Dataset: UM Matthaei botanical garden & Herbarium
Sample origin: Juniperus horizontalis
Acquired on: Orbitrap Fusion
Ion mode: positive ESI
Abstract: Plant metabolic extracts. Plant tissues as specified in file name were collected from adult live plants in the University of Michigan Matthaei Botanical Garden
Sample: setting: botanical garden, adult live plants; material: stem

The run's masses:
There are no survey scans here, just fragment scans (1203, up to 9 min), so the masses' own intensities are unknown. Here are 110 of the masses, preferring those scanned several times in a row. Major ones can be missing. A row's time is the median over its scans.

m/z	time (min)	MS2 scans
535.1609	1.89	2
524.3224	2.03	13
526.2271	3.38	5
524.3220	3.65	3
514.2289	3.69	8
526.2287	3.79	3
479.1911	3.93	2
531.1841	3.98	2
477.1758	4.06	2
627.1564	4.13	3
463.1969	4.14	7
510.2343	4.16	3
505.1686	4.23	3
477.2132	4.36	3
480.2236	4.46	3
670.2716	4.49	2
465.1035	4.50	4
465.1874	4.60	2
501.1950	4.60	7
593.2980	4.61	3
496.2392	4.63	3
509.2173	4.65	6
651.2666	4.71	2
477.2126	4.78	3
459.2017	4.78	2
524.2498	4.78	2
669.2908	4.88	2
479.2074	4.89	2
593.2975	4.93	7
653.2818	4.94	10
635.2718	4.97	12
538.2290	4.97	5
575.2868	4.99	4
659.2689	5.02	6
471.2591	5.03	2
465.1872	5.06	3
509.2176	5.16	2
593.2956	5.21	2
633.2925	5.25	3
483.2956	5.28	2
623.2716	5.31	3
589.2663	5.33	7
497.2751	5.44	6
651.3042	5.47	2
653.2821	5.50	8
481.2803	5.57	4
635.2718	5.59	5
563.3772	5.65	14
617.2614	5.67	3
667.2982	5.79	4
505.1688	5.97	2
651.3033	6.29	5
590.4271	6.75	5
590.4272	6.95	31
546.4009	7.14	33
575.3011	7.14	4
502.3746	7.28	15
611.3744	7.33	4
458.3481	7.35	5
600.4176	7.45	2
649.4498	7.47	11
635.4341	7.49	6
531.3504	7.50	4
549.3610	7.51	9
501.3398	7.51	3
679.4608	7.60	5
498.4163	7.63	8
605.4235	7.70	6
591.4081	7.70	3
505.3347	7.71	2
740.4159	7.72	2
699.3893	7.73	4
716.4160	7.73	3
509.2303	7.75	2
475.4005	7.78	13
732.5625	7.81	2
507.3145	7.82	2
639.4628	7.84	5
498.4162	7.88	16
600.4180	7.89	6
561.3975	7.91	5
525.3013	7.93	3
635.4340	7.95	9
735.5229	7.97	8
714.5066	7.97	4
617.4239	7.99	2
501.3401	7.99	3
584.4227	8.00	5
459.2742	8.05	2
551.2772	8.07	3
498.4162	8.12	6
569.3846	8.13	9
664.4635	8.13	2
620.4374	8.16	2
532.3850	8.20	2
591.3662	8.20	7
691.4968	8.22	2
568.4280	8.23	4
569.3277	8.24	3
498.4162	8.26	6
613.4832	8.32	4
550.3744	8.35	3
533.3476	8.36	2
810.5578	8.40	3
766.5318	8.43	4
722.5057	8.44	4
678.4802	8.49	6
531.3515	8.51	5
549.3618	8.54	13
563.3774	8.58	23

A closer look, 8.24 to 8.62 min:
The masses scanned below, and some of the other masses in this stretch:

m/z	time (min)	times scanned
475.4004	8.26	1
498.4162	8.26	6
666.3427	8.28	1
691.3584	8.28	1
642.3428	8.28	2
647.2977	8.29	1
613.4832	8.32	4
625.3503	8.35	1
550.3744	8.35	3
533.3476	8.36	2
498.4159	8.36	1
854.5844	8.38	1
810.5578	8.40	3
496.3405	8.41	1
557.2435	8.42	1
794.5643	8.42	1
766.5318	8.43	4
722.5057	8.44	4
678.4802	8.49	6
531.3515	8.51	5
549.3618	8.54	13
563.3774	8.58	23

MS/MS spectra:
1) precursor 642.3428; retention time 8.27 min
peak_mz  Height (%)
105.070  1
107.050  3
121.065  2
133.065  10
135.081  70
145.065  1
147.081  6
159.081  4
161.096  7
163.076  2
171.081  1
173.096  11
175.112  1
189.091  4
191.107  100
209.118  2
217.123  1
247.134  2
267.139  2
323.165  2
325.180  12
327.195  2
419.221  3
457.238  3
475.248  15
[M+NH4]+ of C39H44O7, probably CC(C)(c1ccc(OCC(O)COc2ccc(C(C)(C)c3ccc(OCC4CO4)cc3)cc2)cc1)c1ccc(OCC2CO2)cc1. Class: Benzene and substituted derivatives.
Candidates for C39H44O7 [M+NH4]+, with the chance of each:
  CC(C)(c1ccc(OCC(O)COc2ccc(C(C)(C)c3ccc(OCC4CO4)cc3)cc2)cc1)c1ccc(OCC2CO2)cc1 0.70
  not listed 0.30
Peak formulas, by exact mass:
  133.065 = C9H9O+
  135.081 = C9H11O+
  147.081 = C10H11O+
  159.081 = C11H11O+
  161.096 = C11H13O+
  173.096 = C12H13O+
  191.107 = C12H15O2+
  325.180 = C21H25O3+
  475.248 = C30H35O5+ loss of C9H13NO2

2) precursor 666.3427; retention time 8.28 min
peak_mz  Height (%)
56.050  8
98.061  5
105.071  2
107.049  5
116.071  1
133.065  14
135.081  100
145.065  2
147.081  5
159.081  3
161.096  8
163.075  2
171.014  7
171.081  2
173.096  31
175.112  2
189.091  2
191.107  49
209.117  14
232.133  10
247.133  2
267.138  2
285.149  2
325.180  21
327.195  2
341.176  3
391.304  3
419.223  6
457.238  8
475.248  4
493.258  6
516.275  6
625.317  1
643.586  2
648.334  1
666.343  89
Tentative composition C41H48NO7+.
Peak formulas, by exact mass:
  56.050 = C3H6N+
  98.061 = C5H8NO+
  107.049 = C7H7O+
  133.065 = C9H9O+
  135.081 = C9H11O+
  147.081 = C10H11O+
  161.096 = C11H13O+
  173.096 = C12H13O+
  191.107 = C12H15O2+
  209.117 = C12H17O3+
  232.133 = C14H18NO2+
  325.180 = C21H25O3+
  419.223 = C27H31O4+
  457.238 = C30H33O4+
  493.258 = C30H37O6+ loss of C11H11NO
  516.275 = C32H38NO5+ loss of C9H10O2
  666.343 = precursor

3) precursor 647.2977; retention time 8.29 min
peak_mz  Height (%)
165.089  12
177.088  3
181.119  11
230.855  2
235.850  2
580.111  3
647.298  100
Appears at about the same time as scan 1, and together they fit one molecule, C39H44O7, as [M+NH4]+ there and [M+Na]+ here. Tentatively CC(C)(c1ccc(OCC(O)COc2ccc(C(C)(C)c3ccc(OCC4CO4)cc3)cc2)cc1)c1ccc(OCC2CO2)cc1 (C39H44O7, [M+Na]+). Class: Benzene and substituted derivatives. Another ion of the same compound would help confirm this.
Peak formulas, by exact mass:
  165.089 = C8H14NaO2+
  177.088 = C9H14NaO2+
  181.119 = C9H18NaO2+
  647.298 = precursor

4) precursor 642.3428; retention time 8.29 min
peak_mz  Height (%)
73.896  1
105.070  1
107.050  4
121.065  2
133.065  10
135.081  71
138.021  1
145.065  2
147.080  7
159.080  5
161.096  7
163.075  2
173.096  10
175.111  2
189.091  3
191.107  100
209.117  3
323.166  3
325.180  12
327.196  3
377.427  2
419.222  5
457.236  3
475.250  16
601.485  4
[M+NH4]+ of C39H44O7, probably CC(C)(c1ccc(OCC(O)COc2ccc(C(C)(C)c3ccc(OCC4CO4)cc3)cc2)cc1)c1ccc(OCC2CO2)cc1.
Candidates for C39H44O7 [M+NH4]+, with the chance of each:
  CC(C)(c1ccc(OCC(O)COc2ccc(C(C)(C)c3ccc(OCC4CO4)cc3)cc2)cc1)c1ccc(OCC2CO2)cc1 0.70
  not listed 0.30
Peak formulas, by exact mass:
  133.065 = C9H9O+
  135.081 = C9H11O+
  147.080 = C10H11O+
  159.080 = C11H11O+
  161.096 = C11H13O+
  173.096 = C12H13O+
  191.107 = C12H15O2+
  325.180 = C21H25O3+
  419.222 = C27H31O4+
  475.250 = C30H35O5+ loss of C9H13NO2

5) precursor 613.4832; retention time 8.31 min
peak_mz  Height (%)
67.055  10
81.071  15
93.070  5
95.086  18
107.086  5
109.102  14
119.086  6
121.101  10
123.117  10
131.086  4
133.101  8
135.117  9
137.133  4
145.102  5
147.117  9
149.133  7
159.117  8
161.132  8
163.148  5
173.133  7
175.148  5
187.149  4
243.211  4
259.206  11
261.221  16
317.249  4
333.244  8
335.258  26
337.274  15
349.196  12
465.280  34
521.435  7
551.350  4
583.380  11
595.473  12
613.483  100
Ion formula C39H65O5+; adduct and structure open. Class: Glycerolipids.
Peak formulas, by exact mass:
  67.055 = C5H7+
  81.071 = C6H9+
  93.070 = C7H9+
  95.086 = C7H11+
  107.086 = C8H11+
  109.102 = C8H13+
  119.086 = C9H11+
  121.101 = C9H13+
  123.117 = C9H15+
  131.086 = C10H11+
  133.101 = C10H13+
  135.117 = C10H15+
  137.133 = C10H17+
  145.102 = C11H13+
  147.117 = C11H15+
  149.133 = C11H17+
  159.117 = C12H15+
  161.132 = C12H17+
  163.148 = C12H19+
  173.133 = C13H17+
  175.148 = C13H19+
  187.149 = C14H19+
  243.211 = C18H27+
  259.206 = C18H27O+
  261.221 = C18H29O+
  317.249 = C21H33O2+
  333.244 = C21H33O3+
  335.258 = C21H35O3+
  337.274 = C21H37O3+
  521.435 = C36H57O2+ loss of C3H8O3
  595.473 = C39H63O4+ loss of H2O
  613.483 = precursor

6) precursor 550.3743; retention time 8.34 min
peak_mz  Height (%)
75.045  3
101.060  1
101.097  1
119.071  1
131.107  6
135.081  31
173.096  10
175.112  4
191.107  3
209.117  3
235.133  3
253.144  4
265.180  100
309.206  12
Tentatively CCCCOCCOCC(O)COc1ccc(C(C)(C)c2ccc(OCC(O)COCCCC)cc2)cc1 (C31H48O7, [M+NH4]+).
Candidates for C31H48O7 [M+NH4]+, with the chance of each:
  CCCCOCCOCC(O)COc1ccc(C(C)(C)c2ccc(OCC(O)COCCCC)cc2)cc1 0.65
  CC(C)COCCOCC(O)COc1ccc(C(C)(C)c2ccc(OCC(O)COCC(C)C)cc2)cc1 (in silico) 0.03
  not listed 0.32
Peak formulas, by exact mass:
  131.107 = C7H15O2+
  135.081 = C9H11O+
  173.096 = C12H13O+
  253.144 = C14H21O4+
  265.180 = C16H25O3+
  309.206 = C18H29O4+

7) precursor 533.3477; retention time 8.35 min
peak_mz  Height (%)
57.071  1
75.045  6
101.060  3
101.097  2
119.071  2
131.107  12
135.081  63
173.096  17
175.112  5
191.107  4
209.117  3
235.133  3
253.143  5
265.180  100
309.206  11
Appears at about the same time as scan 6, and together they fit one molecule, C31H48O7, as [M+NH4]+ there and [M+H]+ here. [M+H]+ of C31H48O7, probably CCCCOCCOCC(O)COc1ccc(C(C)(C)c2ccc(OCC(O)COCCCC)cc2)cc1. Class: Benzene and substituted derivatives.
Candidates for C31H48O7 [M+H]+, with the chance of each:
  CCCCOCCOCC(O)COc1ccc(C(C)(C)c2ccc(OCC(O)COCCCC)cc2)cc1 0.74
  not listed 0.26
Peak formulas, by exact mass:
  75.045 = C3H7O2+
  131.107 = C7H15O2+
  135.081 = C9H11O+
  173.096 = C12H13O+
  175.112 = C12H15O+
  253.143 = C14H21O4+
  265.180 = C16H25O3+
  309.206 = C18H29O4+

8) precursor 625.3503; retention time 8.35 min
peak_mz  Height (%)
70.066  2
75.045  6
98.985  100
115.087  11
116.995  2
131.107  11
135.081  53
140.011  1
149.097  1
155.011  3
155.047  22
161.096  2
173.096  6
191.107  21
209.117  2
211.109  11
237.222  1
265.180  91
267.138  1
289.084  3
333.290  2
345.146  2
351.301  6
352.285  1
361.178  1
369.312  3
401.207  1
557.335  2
C33H54O9P+; most likely C33H53O9P as [M+H]+. No structure assigned.
Peak formulas, by exact mass:
  75.045 = C3H7O2+
  98.985 = H4O4P+
  131.107 = C7H15O2+
  135.081 = C9H11O+
  155.047 = C4H12O4P+
  173.096 = C12H13O+
  191.107 = C12H15O2+
  211.109 = C8H20O4P+
  265.180 = C16H25O3+
  351.301 = C19H44O3P+

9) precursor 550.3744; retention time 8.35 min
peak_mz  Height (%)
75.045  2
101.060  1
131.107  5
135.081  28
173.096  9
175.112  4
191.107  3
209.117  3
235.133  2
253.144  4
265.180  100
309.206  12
Comes out with scan 7, and the two masses fit one molecule, C31H48O7, as [M+H]+ there and [M+NH4]+ here. Tentatively CCCCOCCOCC(O)COc1ccc(C(C)(C)c2ccc(OCC(O)COCCCC)cc2)cc1 (C31H48O7, [M+NH4]+). Class: Benzene and substituted derivatives.
Candidates for C31H48O7 [M+NH4]+, with the chance of each:
  CCCCOCCOCC(O)COc1ccc(C(C)(C)c2ccc(OCC(O)COCCCC)cc2)cc1 0.65
  CC(C)COCCOCC(O)COc1ccc(C(C)(C)c2ccc(OCC(O)COCC(C)C)cc2)cc1 (in silico) 0.03
  not listed 0.32
Peak formulas, by exact mass:
  131.107 = C7H15O2+
  135.081 = C9H11O+
  173.096 = C12H13O+
  253.144 = C14H21O4+
  265.180 = C16H25O3+
  309.206 = C18H29O4+

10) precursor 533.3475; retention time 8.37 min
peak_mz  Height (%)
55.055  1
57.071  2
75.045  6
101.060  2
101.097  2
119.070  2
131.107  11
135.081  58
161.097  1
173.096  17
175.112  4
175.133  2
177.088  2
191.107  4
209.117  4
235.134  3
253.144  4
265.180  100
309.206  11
Comes out with scan 6, and together they fit one molecule, C31H48O7, as [M+NH4]+ there and [M+H]+ here. [M+H]+ of C31H48O7, probably CCCCOCCOCC(O)COc1ccc(C(C)(C)c2ccc(OCC(O)COCCCC)cc2)cc1.
Candidates for C31H48O7 [M+H]+, with the chance of each:
  CCCCOCCOCC(O)COc1ccc(C(C)(C)c2ccc(OCC(O)COCCCC)cc2)cc1 0.74
  not listed 0.26
Peak formulas, by exact mass:
  75.045 = C3H7O2+
  131.107 = C7H15O2+
  135.081 = C9H11O+
  173.096 = C12H13O+
  175.112 = C12H15O+
  253.144 = C14H21O4+
  265.180 = C16H25O3+
  309.206 = C18H29O4+

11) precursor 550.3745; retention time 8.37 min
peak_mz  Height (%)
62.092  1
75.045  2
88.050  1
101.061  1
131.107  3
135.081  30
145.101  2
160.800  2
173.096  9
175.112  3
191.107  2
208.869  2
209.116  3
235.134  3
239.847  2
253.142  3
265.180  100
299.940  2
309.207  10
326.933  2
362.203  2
Comes out with scan 7, and together they fit one molecule, C31H48O7, as [M+H]+ there and [M+NH4]+ here. Tentatively CCCCOCCOCC(O)COc1ccc(C(C)(C)c2ccc(OCC(O)COCCCC)cc2)cc1 (C31H48O7, [M+NH4]+). Class: Benzene and substituted derivatives.
Candidates for C31H48O7 [M+NH4]+, with the chance of each:
  CCCCOCCOCC(O)COc1ccc(C(C)(C)c2ccc(OCC(O)COCCCC)cc2)cc1 0.65
  CC(C)COCCOCC(O)COc1ccc(C(C)(C)c2ccc(OCC(O)COCC(C)C)cc2)cc1 (in silico) 0.03
  not listed 0.32
Peak formulas, by exact mass:
  135.081 = C9H11O+
  173.096 = C12H13O+
  265.180 = C16H25O3+
  309.207 = C18H29O4+

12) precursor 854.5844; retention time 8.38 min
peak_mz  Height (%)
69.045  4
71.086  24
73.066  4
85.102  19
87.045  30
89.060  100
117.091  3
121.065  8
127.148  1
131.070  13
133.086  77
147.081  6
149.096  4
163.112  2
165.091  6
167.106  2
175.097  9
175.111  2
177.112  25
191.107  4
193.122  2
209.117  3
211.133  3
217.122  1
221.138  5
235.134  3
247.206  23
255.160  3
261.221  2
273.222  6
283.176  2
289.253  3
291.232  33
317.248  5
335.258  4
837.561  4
[M+NH4]+ of C43H80O15; a weak lead is CCCCCCCCCc1ccc(OCCOCCOCCOCCOCCOCCOCCOCCOCCOCCOCCOCCOCCOCCO)cc1 or something close to it.
Candidates for C43H80O15 [M+NH4]+, with the chance of each:
  CCCCCCCCCc1ccc(OCCOCCOCCOCCOCCOCCOCCOCCOCCOCCOCCOCCOCCOCCO)cc1 0.33
  CCC(C)CCC(CC)c1ccc(OCCOCCOCCOCCOCCOCCOCCOCCOCCOCCOCCOCCOCCOCCO)cc1 0.06
  CCCCCCC(C)(C)c1ccc(OCCOCCOCCOCCOCCOCCOCCOCCOCCOCCOCCOCCOCCOCCO)cc1 0.04
  not listed 0.57
Peak formulas, by exact mass:
  71.086 = C5H11+
  85.102 = C6H13+
  87.045 = C4H7O2+
  89.060 = C4H9O2+
  121.065 = C8H9O+
  131.070 = C6H11O3+
  133.086 = C6H13O3+
  147.081 = C10H11O+
  149.096 = C10H13O+
  165.091 = C10H13O2+
  175.097 = C8H15O4+
  177.112 = C8H17O4+
  221.138 = C10H21O5+
  247.206 = C17H27O+
  273.222 = C19H29O+
  291.232 = C19H31O2+
  317.248 = C21H33O2+
  335.258 = C21H35O3+

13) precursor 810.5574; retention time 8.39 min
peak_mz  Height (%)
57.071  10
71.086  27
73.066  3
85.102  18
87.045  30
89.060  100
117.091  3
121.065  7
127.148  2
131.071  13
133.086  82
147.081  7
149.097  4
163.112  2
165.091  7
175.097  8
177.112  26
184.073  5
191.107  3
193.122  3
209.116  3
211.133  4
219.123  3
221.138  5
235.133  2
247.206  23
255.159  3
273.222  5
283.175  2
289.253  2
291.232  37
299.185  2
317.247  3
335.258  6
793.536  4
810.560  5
[M+NH4]+ of C41H76O14; a weak lead is CCCCCCCCCc1ccc(OCCOCCOCCOCCOCCOCCOCCOCCOCCOCCOCCOCCOCCO)cc1 or something close to it.
Candidates for C41H76O14 [M+NH4]+, with the chance of each:
  CCCCCCCCCc1ccc(OCCOCCOCCOCCOCCOCCOCCOCCOCCOCCOCCOCCOCCO)cc1 0.23
  CCCCCCC(C)(C)c1ccc(OCCOCCOCCOCCOCCOCCOCCOCCOCCOCCOCCOCCOCCO)cc1 0.05
  CCC(C)CCC(CC)c1ccc(OCCOCCOCCOCCOCCOCCOCCOCCOCCOCCOCCOCCOCCO)cc1 0.05
  CCCCCC(C)(CC)c1ccc(OCCOCCOCCOCCOCCOCCOCCOCCOCCOCCOCCOCCOCCO)cc1 0.03
  not listed 0.64
Peak formulas, by exact mass:
  57.071 = C4H9+
  71.086 = C5H11+
  85.102 = C6H13+
  87.045 = C4H7O2+
  89.060 = C4H9O2+
  121.065 = C8H9O+
  131.071 = C6H11O3+
  133.086 = C6H13O3+
  147.081 = C10H11O+
  149.097 = C10H13O+
  165.091 = C10H13O2+
  175.097 = C8H15O4+
  177.112 = C8H17O4+
  221.138 = C10H21O5+
  247.206 = C17H27O+
  273.222 = C19H29O+
  291.232 = C19H31O2+
  335.258 = C21H35O3+
  810.560 = precursor

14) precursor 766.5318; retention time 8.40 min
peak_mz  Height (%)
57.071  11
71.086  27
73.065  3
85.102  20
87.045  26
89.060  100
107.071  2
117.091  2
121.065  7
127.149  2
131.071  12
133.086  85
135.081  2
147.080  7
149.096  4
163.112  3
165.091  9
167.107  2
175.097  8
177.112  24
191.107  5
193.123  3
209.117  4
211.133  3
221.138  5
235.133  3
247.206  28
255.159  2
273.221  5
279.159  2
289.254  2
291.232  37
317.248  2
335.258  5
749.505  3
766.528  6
[M+NH4]+ of C39H72O13; a weak lead is CCCCCCCCCc1ccc(OCCOCCOCCOCCOCCOCCOCCOCCOCCOCCOCCOCCO)cc1 or something close to it.
Candidates for C39H72O13 [M+NH4]+, with the chance of each:
  CCCCCCCCCc1ccc(OCCOCCOCCOCCOCCOCCOCCOCCOCCOCCOCCOCCO)cc1 0.33
  CCCCCCC(C)(C)c1ccc(OCCOCCOCCOCCOCCOCCOCCOCCOCCOCCOCCOCCO)cc1 0.04
  not listed 0.63
Peak formulas, by exact mass:
  57.071 = C4H9+
  71.086 = C5H11+
  85.102 = C6H13+
  87.045 = C4H7O2+
  89.060 = C4H9O2+
  121.065 = C8H9O+
  131.071 = C6H11O3+
  133.086 = C6H13O3+
  147.080 = C10H11O+
  165.091 = C10H13O2+
  175.097 = C8H15O4+
  177.112 = C8H17O4+
  191.107 = C12H15O2+
  209.117 = C12H17O3+
  221.138 = C10H21O5+
  247.206 = C17H27O+
  273.221 = C19H29O+
  291.232 = C19H31O2+
  335.258 = C21H35O3+
  766.528 = precursor

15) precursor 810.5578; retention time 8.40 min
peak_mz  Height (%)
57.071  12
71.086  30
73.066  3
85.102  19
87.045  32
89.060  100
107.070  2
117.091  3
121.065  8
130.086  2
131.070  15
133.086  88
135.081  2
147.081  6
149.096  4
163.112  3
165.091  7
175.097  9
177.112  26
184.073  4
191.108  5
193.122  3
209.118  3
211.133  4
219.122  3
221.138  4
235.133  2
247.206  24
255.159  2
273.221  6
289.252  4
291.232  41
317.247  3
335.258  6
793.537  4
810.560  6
[M+NH4]+ of C41H76O14; a weak lead is CCCCCCCCCc1ccc(OCCOCCOCCOCCOCCOCCOCCOCCOCCOCCOCCOCCOCCO)cc1 or something close to it.
Candidates for C41H76O14 [M+NH4]+, with the chance of each:
  CCCCCCCCCc1ccc(OCCOCCOCCOCCOCCOCCOCCOCCOCCOCCOCCOCCOCCO)cc1 0.23
  CCCCCCC(C)(C)c1ccc(OCCOCCOCCOCCOCCOCCOCCOCCOCCOCCOCCOCCOCCO)cc1 0.05
  CCC(C)CCC(CC)c1ccc(OCCOCCOCCOCCOCCOCCOCCOCCOCCOCCOCCOCCOCCO)cc1 0.05
  CCCCCC(C)(CC)c1ccc(OCCOCCOCCOCCOCCOCCOCCOCCOCCOCCOCCOCCOCCO)cc1 0.03
  not listed 0.64
Peak formulas, by exact mass:
  57.071 = C4H9+
  71.086 = C5H11+
  85.102 = C6H13+
  87.045 = C4H7O2+
  89.060 = C4H9O2+
  121.065 = C8H9O+
  131.070 = C6H11O3+
  133.086 = C6H13O3+
  147.081 = C10H11O+
  149.096 = C10H13O+
  165.091 = C10H13O2+
  175.097 = C8H15O4+
  177.112 = C8H17O4+
  191.108 = C12H15O2+
  221.138 = C10H21O5+
  247.206 = C17H27O+
  273.221 = C19H29O+
  291.232 = C19H31O2+
  335.258 = C21H35O3+
  810.560 = precursor

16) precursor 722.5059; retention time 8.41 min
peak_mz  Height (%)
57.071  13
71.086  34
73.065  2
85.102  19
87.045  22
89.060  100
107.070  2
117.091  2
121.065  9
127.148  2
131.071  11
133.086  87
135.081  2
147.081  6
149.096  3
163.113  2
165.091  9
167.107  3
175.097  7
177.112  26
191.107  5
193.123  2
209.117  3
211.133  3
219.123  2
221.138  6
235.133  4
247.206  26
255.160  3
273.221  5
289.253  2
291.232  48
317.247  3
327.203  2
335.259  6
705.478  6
[M+NH4]+ of C37H68O12; a weak lead is CCCCCCCCCc1ccc(OCCOCCOCCOCCOCCOCCOCCOCCOCCOCCOCCO)cc1 or something close to it. Class: Phenol ethers.
Candidates for C37H68O12 [M+NH4]+, with the chance of each:
  CCCCCCCCCc1ccc(OCCOCCOCCOCCOCCOCCOCCOCCOCCOCCOCCO)cc1 0.37
  CCCCCCC(C)(C)c1ccc(OCCOCCOCCOCCOCCOCCOCCOCCOCCOCCOCCO)cc1 0.11
  CCC(C)CCC(CC)c1ccc(OCCOCCOCCOCCOCCOCCOCCOCCOCCOCCOCCO)cc1 0.06
  not listed 0.46
Peak formulas, by exact mass:
  57.071 = C4H9+
  71.086 = C5H11+
  85.102 = C6H13+
  87.045 = C4H7O2+
  89.060 = C4H9O2+
  121.065 = C8H9O+
  131.071 = C6H11O3+
  133.086 = C6H13O3+
  147.081 = C10H11O+
  165.091 = C10H13O2+
  175.097 = C8H15O4+
  177.112 = C8H17O4+
  191.107 = C12H15O2+
  221.138 = C10H21O5+
  247.206 = C17H27O+
  273.221 = C19H29O+
  291.232 = C19H31O2+
  335.259 = C21H35O3+
  705.478 = C37H69O12+ loss of NH3

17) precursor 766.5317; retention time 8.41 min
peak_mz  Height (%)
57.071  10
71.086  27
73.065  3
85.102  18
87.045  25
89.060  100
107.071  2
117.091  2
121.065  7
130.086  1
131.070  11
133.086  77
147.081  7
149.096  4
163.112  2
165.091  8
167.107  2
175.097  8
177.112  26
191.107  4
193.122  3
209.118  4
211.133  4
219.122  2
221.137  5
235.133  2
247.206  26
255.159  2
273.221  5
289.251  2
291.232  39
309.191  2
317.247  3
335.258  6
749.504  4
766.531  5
[M+NH4]+ of C39H72O13; a weak lead is CCCCCCCCCc1ccc(OCCOCCOCCOCCOCCOCCOCCOCCOCCOCCOCCOCCO)cc1 or something close to it.
Candidates for C39H72O13 [M+NH4]+, with the chance of each:
  CCCCCCCCCc1ccc(OCCOCCOCCOCCOCCOCCOCCOCCOCCOCCOCCOCCO)cc1 0.33
  CCCCCCC(C)(C)c1ccc(OCCOCCOCCOCCOCCOCCOCCOCCOCCOCCOCCOCCO)cc1 0.04
  not listed 0.63
Peak formulas, by exact mass:
  57.071 = C4H9+
  71.086 = C5H11+
  85.102 = C6H13+
  87.045 = C4H7O2+
  89.060 = C4H9O2+
  121.065 = C8H9O+
  131.070 = C6H11O3+
  133.086 = C6H13O3+
  147.081 = C10H11O+
  165.091 = C10H13O2+
  175.097 = C8H15O4+
  177.112 = C8H17O4+
  247.206 = C17H27O+
  273.221 = C19H29O+
  291.232 = C19H31O2+
  335.258 = C21H35O3+
  749.504 = C39H73O13+ loss of NH3
  766.531 = precursor

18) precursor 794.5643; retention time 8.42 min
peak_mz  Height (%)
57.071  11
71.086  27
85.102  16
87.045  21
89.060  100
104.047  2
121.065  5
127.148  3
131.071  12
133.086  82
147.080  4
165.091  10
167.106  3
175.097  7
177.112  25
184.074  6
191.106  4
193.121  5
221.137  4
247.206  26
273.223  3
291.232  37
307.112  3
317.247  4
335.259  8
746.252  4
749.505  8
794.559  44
Small ions: 133.086 C6H13O3+, 131.071 C6H11O3+, 121.065 C8H9O+, 89.060 C4H9O2+, 87.045 C4H7O2+, 85.102 C6H13+, 71.086 C5H11+, 57.071 C4H9+.

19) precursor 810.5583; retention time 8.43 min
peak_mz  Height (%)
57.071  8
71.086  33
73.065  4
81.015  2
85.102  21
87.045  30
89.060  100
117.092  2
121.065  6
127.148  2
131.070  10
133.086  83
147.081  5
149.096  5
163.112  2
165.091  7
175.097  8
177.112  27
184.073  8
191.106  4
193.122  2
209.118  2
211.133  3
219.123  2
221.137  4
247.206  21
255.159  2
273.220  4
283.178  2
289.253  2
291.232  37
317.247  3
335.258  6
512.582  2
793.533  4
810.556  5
[M+NH4]+ of C41H76O14; a weak lead is CCCCCCCCCc1ccc(OCCOCCOCCOCCOCCOCCOCCOCCOCCOCCOCCOCCOCCO)cc1 or something close to it.
Candidates for C41H76O14 [M+NH4]+, with the chance of each:
  CCCCCCCCCc1ccc(OCCOCCOCCOCCOCCOCCOCCOCCOCCOCCOCCOCCOCCO)cc1 0.23
  CCCCCCC(C)(C)c1ccc(OCCOCCOCCOCCOCCOCCOCCOCCOCCOCCOCCOCCOCCO)cc1 0.05
  CCC(C)CCC(CC)c1ccc(OCCOCCOCCOCCOCCOCCOCCOCCOCCOCCOCCOCCOCCO)cc1 0.05
  CCCCCC(C)(CC)c1ccc(OCCOCCOCCOCCOCCOCCOCCOCCOCCOCCOCCOCCOCCO)cc1 0.03
  not listed 0.64
Peak formulas, by exact mass:
  57.071 = C4H9+
  71.086 = C5H11+
  85.102 = C6H13+
  87.045 = C4H7O2+
  89.060 = C4H9O2+
  121.065 = C8H9O+
  131.070 = C6H11O3+
  133.086 = C6H13O3+
  147.081 = C10H11O+
  149.096 = C10H13O+
  165.091 = C10H13O2+
  175.097 = C8H15O4+
  177.112 = C8H17O4+
  221.137 = C10H21O5+
  247.206 = C17H27O+
  291.232 = C19H31O2+
  335.258 = C21H35O3+
  810.556 = precursor

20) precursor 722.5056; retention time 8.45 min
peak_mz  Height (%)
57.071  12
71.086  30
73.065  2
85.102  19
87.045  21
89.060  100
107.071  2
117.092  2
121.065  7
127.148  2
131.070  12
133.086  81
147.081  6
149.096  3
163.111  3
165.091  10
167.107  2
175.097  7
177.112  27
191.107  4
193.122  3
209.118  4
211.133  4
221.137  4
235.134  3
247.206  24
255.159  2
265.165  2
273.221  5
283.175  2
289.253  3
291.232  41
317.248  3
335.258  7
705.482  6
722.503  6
[M+NH4]+ of C37H68O12; a weak lead is CCCCCCCCCc1ccc(OCCOCCOCCOCCOCCOCCOCCOCCOCCOCCOCCO)cc1 or something close to it. Class: Phenol ethers.
Candidates for C37H68O12 [M+NH4]+, with the chance of each:
  CCCCCCCCCc1ccc(OCCOCCOCCOCCOCCOCCOCCOCCOCCOCCOCCO)cc1 0.37
  CCCCCCC(C)(C)c1ccc(OCCOCCOCCOCCOCCOCCOCCOCCOCCOCCOCCO)cc1 0.11
  CCC(C)CCC(CC)c1ccc(OCCOCCOCCOCCOCCOCCOCCOCCOCCOCCOCCO)cc1 0.06
  not listed 0.46
Peak formulas, by exact mass:
  57.071 = C4H9+
  71.086 = C5H11+
  85.102 = C6H13+
  87.045 = C4H7O2+
  89.060 = C4H9O2+
  121.065 = C8H9O+
  131.070 = C6H11O3+
  133.086 = C6H13O3+
  147.081 = C10H11O+
  165.091 = C10H13O2+
  175.097 = C8H15O4+
  177.112 = C8H17O4+
  191.107 = C12H15O2+
  247.206 = C17H27O+
  273.221 = C19H29O+
  291.232 = C19H31O2+
  335.258 = C21H35O3+
  705.482 = C37H69O12+ loss of NH3
  722.503 = precursor

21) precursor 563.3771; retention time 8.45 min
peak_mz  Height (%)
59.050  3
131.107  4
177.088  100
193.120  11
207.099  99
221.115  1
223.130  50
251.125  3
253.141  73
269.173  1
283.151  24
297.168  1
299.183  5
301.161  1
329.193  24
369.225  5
Candidate ion formulas, none certain: C27H56NaO10+ 0.60. Top candidate: [M+Na]+ of C27H56O10. Assuming C27H56NaO10+: fragment formulas: 329.193 C15H30NaO6+, 299.183 C14H28NaO5+.

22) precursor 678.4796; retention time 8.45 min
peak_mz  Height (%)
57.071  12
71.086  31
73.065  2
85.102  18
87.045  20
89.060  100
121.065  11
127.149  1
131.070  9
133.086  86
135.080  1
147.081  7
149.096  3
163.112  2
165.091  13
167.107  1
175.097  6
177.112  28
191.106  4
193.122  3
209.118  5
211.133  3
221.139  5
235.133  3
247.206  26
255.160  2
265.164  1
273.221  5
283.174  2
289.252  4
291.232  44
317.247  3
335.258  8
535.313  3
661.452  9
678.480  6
[M+NH4]+ of C35H64O11; a weak lead is CCCCCCCCCc1ccc(OCCOCCOCCOCCOCCOCCOCCOCCOCCOCCO)cc1 or something close to it. Class: Phenol ethers.
Candidates for C35H64O11 [M+NH4]+, with the chance of each:
  CCCCCCCCCc1ccc(OCCOCCOCCOCCOCCOCCOCCOCCOCCOCCO)cc1 0.18
  CCCCCCC(C)(C)c1ccc(OCCOCCOCCOCCOCCOCCOCCOCCOCCOCCO)cc1 0.14
  CC(C)CC(C)CC(C)c1ccc(OCCOCCOCCOCCOCCOCCOCCOCCOCCOCCO)cc1 0.06
  not listed 0.62
Peak formulas, by exact mass:
  57.071 = C4H9+
  71.086 = C5H11+
  85.102 = C6H13+
  87.045 = C4H7O2+
  89.060 = C4H9O2+
  121.065 = C8H9O+
  131.070 = C6H11O3+
  133.086 = C6H13O3+
  147.081 = C10H11O+
  165.091 = C10H13O2+
  175.097 = C8H15O4+
  177.112 = C8H17O4+
  209.118 = C12H17O3+
  221.139 = C10H21O5+
  247.206 = C17H27O+
  273.221 = C19H29O+
  291.232 = C19H31O2+
  335.258 = C21H35O3+
  661.452 = C35H65O11+ loss of NH3
  678.480 = precursor

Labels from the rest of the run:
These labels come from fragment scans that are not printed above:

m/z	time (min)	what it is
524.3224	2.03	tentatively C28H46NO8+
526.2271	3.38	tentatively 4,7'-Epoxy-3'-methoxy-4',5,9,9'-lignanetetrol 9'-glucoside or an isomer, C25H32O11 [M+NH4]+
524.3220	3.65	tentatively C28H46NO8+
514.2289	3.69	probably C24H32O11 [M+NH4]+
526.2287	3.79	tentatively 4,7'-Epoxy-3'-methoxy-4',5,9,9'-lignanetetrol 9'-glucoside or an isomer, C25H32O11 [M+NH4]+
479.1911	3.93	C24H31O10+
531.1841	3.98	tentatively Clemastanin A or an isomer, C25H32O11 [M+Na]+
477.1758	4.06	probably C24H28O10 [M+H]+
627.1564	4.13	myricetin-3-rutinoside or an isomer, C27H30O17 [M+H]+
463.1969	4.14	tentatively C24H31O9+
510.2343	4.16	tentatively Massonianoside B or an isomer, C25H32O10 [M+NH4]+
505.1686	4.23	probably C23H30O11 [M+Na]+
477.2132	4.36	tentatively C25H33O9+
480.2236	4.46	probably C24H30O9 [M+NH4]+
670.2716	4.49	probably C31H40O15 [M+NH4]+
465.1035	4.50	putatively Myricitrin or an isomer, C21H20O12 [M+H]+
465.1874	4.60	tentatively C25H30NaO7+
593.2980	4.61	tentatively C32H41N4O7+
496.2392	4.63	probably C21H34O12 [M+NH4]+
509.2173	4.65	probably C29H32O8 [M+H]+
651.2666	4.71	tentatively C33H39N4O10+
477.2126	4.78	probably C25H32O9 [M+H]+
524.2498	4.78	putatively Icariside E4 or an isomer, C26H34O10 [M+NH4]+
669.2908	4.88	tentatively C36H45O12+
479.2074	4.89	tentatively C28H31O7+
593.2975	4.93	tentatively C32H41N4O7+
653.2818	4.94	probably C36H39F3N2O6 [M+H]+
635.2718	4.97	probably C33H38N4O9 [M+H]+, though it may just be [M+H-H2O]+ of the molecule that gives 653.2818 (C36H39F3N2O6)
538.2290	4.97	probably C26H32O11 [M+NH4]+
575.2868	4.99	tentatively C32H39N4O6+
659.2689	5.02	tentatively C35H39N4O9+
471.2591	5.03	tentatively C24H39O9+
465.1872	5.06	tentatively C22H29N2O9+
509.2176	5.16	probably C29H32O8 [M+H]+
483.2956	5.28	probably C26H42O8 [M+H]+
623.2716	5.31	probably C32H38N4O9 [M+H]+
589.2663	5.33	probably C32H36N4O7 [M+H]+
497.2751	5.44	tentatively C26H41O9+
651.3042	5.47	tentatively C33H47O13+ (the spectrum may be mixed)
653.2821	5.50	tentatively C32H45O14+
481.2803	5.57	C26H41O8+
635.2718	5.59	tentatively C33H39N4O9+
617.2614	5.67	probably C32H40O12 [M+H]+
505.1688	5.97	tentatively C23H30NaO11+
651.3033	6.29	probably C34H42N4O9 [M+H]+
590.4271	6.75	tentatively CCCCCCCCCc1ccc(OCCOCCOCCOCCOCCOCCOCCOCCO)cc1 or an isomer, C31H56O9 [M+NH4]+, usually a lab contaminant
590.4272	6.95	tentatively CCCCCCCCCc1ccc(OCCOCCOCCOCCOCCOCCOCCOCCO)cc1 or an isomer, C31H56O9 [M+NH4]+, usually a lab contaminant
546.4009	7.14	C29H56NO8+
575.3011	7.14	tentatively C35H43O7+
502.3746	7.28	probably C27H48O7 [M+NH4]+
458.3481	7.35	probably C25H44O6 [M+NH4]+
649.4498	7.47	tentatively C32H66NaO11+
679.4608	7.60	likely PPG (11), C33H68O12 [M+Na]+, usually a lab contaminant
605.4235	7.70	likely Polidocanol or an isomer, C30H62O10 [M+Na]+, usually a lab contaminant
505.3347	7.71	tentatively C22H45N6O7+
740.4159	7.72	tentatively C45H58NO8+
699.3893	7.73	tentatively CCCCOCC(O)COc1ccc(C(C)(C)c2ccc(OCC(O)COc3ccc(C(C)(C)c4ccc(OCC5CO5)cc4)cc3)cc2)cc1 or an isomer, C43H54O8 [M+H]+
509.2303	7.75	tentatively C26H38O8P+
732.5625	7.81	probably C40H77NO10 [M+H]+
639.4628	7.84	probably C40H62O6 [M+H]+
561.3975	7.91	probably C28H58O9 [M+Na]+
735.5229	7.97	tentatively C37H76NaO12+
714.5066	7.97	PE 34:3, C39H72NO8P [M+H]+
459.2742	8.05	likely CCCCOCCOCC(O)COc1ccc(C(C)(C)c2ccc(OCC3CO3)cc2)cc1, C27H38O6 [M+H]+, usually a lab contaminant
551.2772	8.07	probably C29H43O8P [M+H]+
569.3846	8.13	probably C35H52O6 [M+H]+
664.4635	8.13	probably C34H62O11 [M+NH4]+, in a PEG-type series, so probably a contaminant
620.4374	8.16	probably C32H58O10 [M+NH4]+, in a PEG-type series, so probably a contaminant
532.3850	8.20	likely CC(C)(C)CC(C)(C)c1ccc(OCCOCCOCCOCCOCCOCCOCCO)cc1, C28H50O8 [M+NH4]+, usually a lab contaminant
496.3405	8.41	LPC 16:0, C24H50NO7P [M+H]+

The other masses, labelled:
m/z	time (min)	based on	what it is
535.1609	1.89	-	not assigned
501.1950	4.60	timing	probably [M+Na]+ of the molecule that gives 496.2392 (C21H34O12)
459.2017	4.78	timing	probably [M+H-H2O]+ of the molecule that gives 477.2126 (C25H32O9)
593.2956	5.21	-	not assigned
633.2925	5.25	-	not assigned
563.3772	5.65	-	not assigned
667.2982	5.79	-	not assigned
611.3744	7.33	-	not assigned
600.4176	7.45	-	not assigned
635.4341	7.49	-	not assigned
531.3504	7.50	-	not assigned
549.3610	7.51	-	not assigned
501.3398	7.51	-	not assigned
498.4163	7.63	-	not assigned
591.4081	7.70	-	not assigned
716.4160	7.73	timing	probably [M+NH4]+ of the molecule that gives 699.3893 (C43H54O8)
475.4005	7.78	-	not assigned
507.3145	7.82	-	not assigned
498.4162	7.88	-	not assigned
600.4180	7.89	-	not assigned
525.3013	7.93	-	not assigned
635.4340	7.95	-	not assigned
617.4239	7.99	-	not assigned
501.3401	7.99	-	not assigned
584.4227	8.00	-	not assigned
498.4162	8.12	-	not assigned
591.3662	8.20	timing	probably [M+Na]+ of the molecule that gives 569.3846 (C35H52O6)
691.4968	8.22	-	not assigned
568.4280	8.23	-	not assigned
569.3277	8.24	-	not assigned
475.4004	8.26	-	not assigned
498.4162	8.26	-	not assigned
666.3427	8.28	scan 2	tentatively C41H48NO7+
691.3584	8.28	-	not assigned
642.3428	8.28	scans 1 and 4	likely CC(C)(c1ccc(OCC(O)COc2ccc(C(C)(C)c3ccc(OCC4CO4)cc3)cc2)cc1)c1ccc(OCC2CO2)cc1, C39H44O7 [M+NH4]+, usually a lab contaminant
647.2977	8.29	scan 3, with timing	probably [M+Na]+ of the molecule that gives 642.3428 (C39H44O7), usually a lab contaminant
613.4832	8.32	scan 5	C39H65O5+
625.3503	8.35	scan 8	probably C33H53O9P [M+H]+
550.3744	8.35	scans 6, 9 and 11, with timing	probably [M+NH4]+ of the molecule that gives 533.3476 (C31H48O7), usually a lab contaminant
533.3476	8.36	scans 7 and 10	likely CCCCOCCOCC(O)COc1ccc(C(C)(C)c2ccc(OCC(O)COCCCC)cc2)cc1, C31H48O7 [M+H]+, usually a lab contaminant
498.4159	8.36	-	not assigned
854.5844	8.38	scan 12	tentatively CCCCCCCCCc1ccc(OCCOCCOCCOCCOCCOCCOCCOCCOCCOCCOCCOCCOCCOCCO)cc1 or an isomer, C43H80O15 [M+NH4]+, usually a lab contaminant
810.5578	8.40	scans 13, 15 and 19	tentatively CCCCCCCCCc1ccc(OCCOCCOCCOCCOCCOCCOCCOCCOCCOCCOCCOCCOCCO)cc1 or an isomer, C41H76O14 [M+NH4]+, usually a lab contaminant
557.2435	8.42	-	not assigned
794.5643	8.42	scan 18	not assigned
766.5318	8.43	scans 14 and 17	tentatively CCCCCCCCCc1ccc(OCCOCCOCCOCCOCCOCCOCCOCCOCCOCCOCCOCCO)cc1 or an isomer, C39H72O13 [M+NH4]+, usually a lab contaminant
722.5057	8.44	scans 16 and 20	tentatively CCCCCCCCCc1ccc(OCCOCCOCCOCCOCCOCCOCCOCCOCCOCCOCCO)cc1 or an isomer, C37H68O12 [M+NH4]+, usually a lab contaminant
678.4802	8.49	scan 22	tentatively CCCCCCCCCc1ccc(OCCOCCOCCOCCOCCOCCOCCOCCOCCOCCO)cc1 or an isomer, C35H64O11 [M+NH4]+, usually a lab contaminant
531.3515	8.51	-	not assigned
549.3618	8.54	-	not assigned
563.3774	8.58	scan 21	not assigned

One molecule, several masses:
- At 4.63 min, 2 masses probably come from one molecule, C21H34O12: 496.2392 [M+NH4]+ and 501.1950 [M+Na]+.
- At 4.78 min, 2 masses probably come from one molecule, C25H32O9: 477.2126 [M+H]+ and 459.2017 [M+H-H2O]+.
- At 7.73 min, 2 masses probably come from one molecule, tentatively CCCCOCC(O)COc1ccc(C(C)(C)c2ccc(OCC(O)COc3ccc(C(C)(C)c4ccc(OCC5CO5)cc4)cc3)cc2)cc1 or an isomer (C43H54O8): 699.3893 [M+H]+ and 716.4160 [M+NH4]+.
- At 8.13 min, 2 masses probably come from one molecule, C35H52O6: 569.3846 [M+H]+ and 591.3662 [M+Na]+.
- At 8.28 min, 2 masses probably come from one molecule, likely CC(C)(c1ccc(OCC(O)COc2ccc(C(C)(C)c3ccc(OCC4CO4)cc3)cc2)cc1)c1ccc(OCC2CO2)cc1 (C39H44O7), usually a lab contaminant: 642.3428 [M+NH4]+ and 647.2977 [M+Na]+.
- At 8.36 min, 2 masses probably come from one molecule, likely CCCCOCCOCC(O)COc1ccc(C(C)(C)c2ccc(OCC(O)COCCCC)cc2)cc1 (C31H48O7), usually a lab contaminant: 533.3476 [M+H]+ and 550.3744 [M+NH4]+.